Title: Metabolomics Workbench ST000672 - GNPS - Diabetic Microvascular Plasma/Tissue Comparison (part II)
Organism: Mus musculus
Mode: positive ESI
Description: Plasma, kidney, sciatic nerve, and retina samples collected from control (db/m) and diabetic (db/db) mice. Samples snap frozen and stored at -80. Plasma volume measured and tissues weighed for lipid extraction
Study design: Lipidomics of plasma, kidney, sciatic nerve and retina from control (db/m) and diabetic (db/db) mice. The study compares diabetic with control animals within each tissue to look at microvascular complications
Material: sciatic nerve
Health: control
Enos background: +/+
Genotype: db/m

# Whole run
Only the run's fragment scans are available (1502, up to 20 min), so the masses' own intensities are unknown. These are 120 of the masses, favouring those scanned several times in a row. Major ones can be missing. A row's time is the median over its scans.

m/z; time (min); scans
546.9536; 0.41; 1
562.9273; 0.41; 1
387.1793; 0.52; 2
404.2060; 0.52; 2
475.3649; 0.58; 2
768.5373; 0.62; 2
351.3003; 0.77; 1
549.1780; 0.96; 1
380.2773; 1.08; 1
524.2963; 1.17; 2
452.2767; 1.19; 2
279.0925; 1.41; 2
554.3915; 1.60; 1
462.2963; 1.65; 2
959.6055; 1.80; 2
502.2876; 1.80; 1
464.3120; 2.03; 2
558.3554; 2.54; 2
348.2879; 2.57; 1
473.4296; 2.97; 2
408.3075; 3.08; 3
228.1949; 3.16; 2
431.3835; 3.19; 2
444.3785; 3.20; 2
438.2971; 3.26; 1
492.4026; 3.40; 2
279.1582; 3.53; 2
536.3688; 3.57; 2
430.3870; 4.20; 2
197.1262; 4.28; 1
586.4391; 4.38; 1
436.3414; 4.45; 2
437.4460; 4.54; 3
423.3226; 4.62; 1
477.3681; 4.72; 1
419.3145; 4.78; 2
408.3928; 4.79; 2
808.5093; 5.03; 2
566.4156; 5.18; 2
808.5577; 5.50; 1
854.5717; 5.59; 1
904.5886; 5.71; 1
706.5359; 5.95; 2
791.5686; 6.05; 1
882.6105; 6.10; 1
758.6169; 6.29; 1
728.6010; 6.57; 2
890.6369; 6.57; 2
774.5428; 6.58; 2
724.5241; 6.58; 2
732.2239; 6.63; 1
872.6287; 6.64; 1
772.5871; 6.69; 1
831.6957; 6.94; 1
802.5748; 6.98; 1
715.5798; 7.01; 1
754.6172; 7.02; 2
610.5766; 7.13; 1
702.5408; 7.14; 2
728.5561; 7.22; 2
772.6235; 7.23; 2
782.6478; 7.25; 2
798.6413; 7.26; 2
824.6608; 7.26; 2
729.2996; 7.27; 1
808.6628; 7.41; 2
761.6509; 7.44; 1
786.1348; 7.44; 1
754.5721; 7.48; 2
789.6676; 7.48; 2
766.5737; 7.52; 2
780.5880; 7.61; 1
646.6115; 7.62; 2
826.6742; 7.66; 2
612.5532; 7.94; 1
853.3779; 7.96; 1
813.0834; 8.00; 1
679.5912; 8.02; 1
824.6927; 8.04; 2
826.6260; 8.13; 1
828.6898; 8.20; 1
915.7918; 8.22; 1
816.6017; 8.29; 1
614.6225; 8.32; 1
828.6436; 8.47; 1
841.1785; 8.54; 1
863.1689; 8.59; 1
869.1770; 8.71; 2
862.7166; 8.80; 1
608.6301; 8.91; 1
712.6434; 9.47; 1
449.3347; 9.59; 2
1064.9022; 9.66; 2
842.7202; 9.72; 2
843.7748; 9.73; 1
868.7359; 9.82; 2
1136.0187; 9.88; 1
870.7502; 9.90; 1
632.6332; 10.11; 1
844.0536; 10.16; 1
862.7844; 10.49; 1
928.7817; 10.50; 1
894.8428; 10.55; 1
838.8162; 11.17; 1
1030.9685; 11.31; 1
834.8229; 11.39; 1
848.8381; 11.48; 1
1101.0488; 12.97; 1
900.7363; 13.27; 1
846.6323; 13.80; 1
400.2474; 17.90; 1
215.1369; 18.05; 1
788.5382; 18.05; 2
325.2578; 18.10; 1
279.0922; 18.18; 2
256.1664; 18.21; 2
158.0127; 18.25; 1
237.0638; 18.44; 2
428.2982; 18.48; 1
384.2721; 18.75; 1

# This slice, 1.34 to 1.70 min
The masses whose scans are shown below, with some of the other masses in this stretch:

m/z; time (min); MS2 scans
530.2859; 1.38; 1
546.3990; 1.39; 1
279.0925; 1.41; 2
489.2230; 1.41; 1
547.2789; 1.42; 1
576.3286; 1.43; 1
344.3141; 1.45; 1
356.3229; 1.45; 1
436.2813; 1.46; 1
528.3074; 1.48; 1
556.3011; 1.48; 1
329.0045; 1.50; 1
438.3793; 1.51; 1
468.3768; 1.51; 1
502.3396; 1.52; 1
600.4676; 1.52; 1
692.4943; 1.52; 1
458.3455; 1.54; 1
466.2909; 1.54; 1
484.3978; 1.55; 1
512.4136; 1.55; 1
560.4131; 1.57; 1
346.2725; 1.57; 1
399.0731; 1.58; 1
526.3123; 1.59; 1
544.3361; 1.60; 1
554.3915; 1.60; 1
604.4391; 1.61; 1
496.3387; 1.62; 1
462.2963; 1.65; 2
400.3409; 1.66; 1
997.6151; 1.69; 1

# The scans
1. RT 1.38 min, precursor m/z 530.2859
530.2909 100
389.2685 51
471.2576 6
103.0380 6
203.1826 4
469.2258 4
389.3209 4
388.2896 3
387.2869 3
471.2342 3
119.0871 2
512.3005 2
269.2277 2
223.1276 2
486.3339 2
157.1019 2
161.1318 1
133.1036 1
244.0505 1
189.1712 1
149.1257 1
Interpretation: The ion is C26H45NO8P+.
Peak formulas, by exact mass:
m/z 530.2909 C26H45NO8P+ (precursor)
m/z 389.2685 C24H37O4+
m/z 387.2869 C25H39O3+
m/z 103.0380 C4H7O3+

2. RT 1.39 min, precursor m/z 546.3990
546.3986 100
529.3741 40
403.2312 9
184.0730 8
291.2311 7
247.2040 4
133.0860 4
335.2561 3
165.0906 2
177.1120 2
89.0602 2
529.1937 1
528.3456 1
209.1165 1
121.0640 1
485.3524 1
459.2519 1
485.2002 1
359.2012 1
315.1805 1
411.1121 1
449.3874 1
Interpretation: Likely formula C29H52O8 ([M+NH4]+, ion C29H56NO8+). Likely class: Benzene and substituted derivatives.
Peak formulas, by exact mass:
m/z 546.3986 C29H56NO8+ (precursor)
m/z 529.3741 C29H53O8+ (loss of NH3)
m/z 403.2312 C20H35O8+
m/z 291.2311 C19H31O2+
m/z 247.2040 C17H27O+
m/z 165.0906 C10H13O2+
Possible structures for C29H52O8 [M+NH4]+ (probability):
CCCCCCC(C)(C)c1ccc(OCCOCCOCCOCCOCCOCCOCCO)cc1 (0.31)
CCCCCCCCCc1ccc(OCCOCCOCCOCCOCCOCCOCCO)cc1 (0.15)
CCC(C)CCC(CC)c1ccc(OCCOCCOCCOCCOCCOCCOCCO)cc1 (0.05)
CC(C)CCCCCCc1ccc(OCCOCCOCCOCCOCCOCCOCCO)cc1 (0.04)
not listed (0.45)

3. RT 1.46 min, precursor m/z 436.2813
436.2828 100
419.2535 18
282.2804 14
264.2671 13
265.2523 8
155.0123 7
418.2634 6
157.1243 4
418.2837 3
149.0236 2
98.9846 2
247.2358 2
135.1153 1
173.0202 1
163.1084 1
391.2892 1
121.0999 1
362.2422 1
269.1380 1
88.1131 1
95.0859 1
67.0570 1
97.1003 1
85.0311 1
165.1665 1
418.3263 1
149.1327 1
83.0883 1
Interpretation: Probably LPE O-16:2, C21H42NO6P, as [M+H]+.
Peak formulas, by exact mass:
m/z 436.2828 C21H43NO6P+ (precursor)
m/z 419.2535 C21H40O6P+ (loss of NH3)
m/z 282.2804 C18H36NO+
m/z 265.2523 C18H33O+
m/z 264.2671 C18H34N+
m/z 173.0202 C3H10O6P+
m/z 149.0236 C8H5O3+
m/z 98.9846 H4O4P+

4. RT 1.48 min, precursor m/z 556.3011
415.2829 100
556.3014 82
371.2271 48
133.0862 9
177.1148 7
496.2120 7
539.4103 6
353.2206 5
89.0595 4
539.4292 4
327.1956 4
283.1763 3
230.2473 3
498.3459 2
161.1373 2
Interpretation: Best ion formula, uncertain: C28H47NO8P+.
Peak formulas, by exact mass:
m/z 556.3014 C28H47NO8P+ (precursor)
m/z 415.2829 C26H39O4+

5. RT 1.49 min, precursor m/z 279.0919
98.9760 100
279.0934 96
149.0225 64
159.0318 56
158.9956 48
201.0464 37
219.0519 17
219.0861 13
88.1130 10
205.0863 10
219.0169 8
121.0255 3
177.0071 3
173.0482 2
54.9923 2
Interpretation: The ion is C18H16OP+. Some main peaks are unassigned, so the spectrum may be mixed.

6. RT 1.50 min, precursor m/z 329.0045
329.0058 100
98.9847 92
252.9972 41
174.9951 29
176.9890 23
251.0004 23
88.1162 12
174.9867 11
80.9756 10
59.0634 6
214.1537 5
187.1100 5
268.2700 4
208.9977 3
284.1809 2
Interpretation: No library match. Ranked ion formulas (unconfirmed): C12H10O9P+ 0.71.

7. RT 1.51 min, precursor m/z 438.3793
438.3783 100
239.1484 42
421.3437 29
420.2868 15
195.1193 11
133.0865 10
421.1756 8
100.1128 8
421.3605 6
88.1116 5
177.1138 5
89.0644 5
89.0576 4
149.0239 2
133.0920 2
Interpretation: The ion is C23H52NO6+. This scan alone may not settle the call.

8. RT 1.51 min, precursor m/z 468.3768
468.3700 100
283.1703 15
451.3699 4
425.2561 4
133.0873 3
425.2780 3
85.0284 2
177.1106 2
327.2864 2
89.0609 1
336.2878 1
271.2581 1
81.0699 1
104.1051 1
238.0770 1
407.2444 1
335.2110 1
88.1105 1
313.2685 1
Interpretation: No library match. Formula: undetermined. Low-mass fragments fit 85.0284 C4H5O2+, 81.0699 C6H9+.

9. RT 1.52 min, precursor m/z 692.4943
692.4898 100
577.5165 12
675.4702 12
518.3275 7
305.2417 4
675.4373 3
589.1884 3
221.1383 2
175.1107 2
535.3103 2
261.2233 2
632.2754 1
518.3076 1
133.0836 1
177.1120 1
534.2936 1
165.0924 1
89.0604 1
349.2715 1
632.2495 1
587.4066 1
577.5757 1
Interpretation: Best ion formula, uncertain: C36H70NO11+.

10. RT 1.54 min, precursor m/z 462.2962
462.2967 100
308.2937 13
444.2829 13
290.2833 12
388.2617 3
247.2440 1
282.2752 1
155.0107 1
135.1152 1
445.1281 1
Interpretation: Best ion formula, uncertain: C23H45NO6P+. Another ion of the same compound would help confirm this.
Peak formulas, by exact mass:
m/z 462.2967 C23H45NO6P+ (precursor)
m/z 388.2617 C20H39NO4P+ (loss of C3H6O2)
m/z 308.2937 C20H38NO+
m/z 290.2833 C20H36N+
m/z 155.0107 C3H8O5P+

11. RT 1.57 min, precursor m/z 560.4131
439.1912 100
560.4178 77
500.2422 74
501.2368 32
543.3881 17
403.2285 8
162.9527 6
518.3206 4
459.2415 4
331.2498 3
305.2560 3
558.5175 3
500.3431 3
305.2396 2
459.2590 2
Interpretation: Likely formula C30H54O8 ([M+NH4]+, ion C30H58NO8+).

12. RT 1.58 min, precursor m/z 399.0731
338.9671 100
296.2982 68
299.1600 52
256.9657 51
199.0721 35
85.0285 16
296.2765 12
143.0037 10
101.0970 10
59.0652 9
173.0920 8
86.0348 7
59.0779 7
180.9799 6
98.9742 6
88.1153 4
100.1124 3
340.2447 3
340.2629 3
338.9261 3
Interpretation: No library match. Formula: undetermined. Low-mass fragments fit 101.0970 C6H13O+, 85.0285 C4H5O2+.

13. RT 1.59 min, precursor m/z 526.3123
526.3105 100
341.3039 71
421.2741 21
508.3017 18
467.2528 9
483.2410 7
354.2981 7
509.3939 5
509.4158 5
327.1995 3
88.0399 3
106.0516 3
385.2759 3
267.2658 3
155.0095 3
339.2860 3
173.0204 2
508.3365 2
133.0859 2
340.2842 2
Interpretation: Tentatively the lipid LPS 18:0 (C24H48NO9P, [M+H]+).
Peak formulas, by exact mass:
m/z 526.3105 C24H49NO9P+ (precursor)
m/z 508.3017 C24H47NO8P+ (loss of H2O)
m/z 354.2981 C21H40NO3+
m/z 341.3039 C21H41O3+
m/z 88.0399 C3H6NO2+

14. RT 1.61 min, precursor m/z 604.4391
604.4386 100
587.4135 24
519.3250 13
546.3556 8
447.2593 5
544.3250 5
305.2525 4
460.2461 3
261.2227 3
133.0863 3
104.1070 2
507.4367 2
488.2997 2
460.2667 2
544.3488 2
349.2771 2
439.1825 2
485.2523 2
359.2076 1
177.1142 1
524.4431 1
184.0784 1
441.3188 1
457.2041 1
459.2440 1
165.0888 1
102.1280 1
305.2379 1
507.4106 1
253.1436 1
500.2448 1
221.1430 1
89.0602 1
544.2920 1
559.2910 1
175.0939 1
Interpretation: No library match. Formula: undetermined. Losses from the precursor: NH3 to 587.4135. Low-mass fragments fit 133.0863 C6H13O3+, 104.1070 C5H14NO+.

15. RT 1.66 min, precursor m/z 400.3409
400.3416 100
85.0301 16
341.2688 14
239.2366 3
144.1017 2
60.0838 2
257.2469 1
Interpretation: The ion is C23H46NO4+.
Peak formulas, by exact mass:
m/z 400.3416 C23H46NO4+ (precursor)
m/z 341.2688 C20H37O4+ (loss of C3H9N)
m/z 239.2366 C16H31O+
m/z 144.1017 C7H14NO2+

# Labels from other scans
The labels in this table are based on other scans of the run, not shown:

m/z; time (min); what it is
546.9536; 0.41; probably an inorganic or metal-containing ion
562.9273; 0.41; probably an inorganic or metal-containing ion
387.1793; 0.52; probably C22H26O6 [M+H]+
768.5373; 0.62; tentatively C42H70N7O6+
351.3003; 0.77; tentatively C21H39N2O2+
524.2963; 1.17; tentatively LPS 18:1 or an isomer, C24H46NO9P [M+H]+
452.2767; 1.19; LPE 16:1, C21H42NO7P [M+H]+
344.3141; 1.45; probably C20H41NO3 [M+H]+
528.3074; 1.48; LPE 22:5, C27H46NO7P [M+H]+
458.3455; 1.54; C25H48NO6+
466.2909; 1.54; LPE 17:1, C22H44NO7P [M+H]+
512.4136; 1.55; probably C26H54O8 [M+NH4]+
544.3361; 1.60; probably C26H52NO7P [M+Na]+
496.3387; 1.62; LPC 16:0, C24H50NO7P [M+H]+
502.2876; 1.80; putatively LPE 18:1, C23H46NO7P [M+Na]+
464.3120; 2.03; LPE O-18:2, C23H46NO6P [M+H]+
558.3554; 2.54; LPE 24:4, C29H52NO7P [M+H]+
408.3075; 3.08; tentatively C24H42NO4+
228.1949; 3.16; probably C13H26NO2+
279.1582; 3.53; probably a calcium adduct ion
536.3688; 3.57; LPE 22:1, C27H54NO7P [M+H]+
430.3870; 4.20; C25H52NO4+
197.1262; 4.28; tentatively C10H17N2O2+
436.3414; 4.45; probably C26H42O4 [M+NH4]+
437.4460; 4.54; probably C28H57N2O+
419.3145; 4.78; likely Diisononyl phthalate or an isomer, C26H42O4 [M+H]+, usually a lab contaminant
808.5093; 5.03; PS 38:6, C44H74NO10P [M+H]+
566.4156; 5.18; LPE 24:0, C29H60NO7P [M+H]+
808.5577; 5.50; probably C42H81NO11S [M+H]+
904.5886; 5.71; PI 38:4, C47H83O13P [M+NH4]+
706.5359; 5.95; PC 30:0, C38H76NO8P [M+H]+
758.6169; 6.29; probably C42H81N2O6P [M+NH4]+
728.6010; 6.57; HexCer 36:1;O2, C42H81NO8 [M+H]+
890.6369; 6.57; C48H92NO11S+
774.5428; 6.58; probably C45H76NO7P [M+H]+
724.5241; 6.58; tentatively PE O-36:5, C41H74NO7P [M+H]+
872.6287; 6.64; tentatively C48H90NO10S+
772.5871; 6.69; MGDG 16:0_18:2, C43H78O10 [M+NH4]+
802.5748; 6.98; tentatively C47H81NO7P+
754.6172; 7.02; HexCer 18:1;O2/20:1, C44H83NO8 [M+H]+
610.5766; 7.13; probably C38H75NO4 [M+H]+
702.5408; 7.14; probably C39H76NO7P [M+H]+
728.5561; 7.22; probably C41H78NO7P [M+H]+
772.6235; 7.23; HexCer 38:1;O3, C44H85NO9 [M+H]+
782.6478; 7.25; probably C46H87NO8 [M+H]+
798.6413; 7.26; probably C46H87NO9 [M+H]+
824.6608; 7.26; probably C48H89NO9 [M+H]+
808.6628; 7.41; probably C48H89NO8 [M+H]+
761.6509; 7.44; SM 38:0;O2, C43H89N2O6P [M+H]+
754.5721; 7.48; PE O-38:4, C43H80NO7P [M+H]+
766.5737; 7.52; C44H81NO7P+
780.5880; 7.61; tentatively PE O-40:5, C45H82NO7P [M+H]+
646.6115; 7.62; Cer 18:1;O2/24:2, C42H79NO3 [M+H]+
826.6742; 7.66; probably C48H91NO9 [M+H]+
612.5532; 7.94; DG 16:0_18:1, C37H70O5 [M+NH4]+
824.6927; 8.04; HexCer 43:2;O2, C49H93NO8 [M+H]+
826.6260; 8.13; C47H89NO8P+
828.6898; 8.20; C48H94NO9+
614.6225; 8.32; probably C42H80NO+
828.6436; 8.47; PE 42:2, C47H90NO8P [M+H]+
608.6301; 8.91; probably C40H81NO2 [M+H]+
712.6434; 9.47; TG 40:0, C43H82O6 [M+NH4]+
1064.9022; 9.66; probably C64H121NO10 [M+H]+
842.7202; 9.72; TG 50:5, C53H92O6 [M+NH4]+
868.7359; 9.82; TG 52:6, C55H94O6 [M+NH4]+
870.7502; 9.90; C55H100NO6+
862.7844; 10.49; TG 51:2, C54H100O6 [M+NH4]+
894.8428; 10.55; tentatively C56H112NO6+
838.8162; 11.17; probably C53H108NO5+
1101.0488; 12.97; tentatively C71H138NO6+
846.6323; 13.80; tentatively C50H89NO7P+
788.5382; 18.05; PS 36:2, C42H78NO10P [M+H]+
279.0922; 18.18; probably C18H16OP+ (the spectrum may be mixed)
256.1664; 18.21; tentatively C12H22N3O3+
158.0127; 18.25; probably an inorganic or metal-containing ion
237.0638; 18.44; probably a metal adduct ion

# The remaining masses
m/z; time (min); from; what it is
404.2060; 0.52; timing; probably [M+NH4]+ of the molecule that gives 387.1793 (C22H26O6)
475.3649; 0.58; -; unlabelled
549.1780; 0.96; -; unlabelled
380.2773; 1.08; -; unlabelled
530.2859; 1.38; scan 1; C26H45NO8P+
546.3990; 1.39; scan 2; probably C29H52O8 [M+NH4]+
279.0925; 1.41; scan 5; probably C18H16OP+ (the spectrum may be mixed)
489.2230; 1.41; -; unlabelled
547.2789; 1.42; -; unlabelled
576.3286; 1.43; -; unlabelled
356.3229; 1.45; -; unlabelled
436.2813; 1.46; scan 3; likely LPE O-16:2, C21H42NO6P [M+H]+
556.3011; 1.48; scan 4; tentatively C28H47NO8P+
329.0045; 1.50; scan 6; unlabelled
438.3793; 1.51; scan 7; probably C23H52NO6+
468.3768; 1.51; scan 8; unlabelled
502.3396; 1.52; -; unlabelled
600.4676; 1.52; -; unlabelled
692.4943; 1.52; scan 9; tentatively C36H70NO11+
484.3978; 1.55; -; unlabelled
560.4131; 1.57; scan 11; probably C30H54O8 [M+NH4]+
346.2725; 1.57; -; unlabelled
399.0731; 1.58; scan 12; unlabelled
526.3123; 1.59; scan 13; tentatively LPS 18:0, C24H48NO9P [M+H]+
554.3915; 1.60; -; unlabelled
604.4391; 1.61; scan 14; unlabelled
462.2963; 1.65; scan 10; tentatively C23H45NO6P+
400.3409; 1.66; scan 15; C23H46NO4+
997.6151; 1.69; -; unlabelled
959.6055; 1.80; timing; probably [2M+H]+ of the molecule that gives 502.2876 (putatively LPE 18:1)
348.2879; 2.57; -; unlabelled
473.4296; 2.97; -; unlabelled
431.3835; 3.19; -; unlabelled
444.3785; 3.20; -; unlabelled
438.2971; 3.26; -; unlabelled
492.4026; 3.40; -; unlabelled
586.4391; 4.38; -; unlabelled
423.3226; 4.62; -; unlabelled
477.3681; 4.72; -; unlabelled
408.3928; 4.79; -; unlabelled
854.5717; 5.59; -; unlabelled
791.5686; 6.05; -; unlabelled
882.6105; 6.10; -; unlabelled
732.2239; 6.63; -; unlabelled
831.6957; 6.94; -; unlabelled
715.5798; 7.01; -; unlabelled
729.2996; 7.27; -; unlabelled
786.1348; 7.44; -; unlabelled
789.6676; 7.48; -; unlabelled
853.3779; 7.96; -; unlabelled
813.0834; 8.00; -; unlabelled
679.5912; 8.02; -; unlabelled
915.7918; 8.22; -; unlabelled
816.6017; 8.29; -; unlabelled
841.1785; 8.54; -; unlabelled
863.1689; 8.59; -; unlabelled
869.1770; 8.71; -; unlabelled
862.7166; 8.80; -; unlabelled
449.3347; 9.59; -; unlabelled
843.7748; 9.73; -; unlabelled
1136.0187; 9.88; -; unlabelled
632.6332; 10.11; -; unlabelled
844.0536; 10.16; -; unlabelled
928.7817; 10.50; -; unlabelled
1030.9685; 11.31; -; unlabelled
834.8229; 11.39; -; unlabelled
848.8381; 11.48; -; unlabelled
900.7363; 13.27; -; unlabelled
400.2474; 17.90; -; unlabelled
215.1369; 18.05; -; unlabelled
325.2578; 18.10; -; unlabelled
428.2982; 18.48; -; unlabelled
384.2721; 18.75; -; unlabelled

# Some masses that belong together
- At 0.52 min, 2 masses probably come from one molecule, C22H26O6: 387.1793 [M+H]+ and 404.2060 [M+NH4]+.
- At 1.80 min, 2 masses probably come from one molecule, putatively LPE 18:1 (C23H46NO7P): 502.2876 [M+Na]+ and 959.6055 [2M+H]+.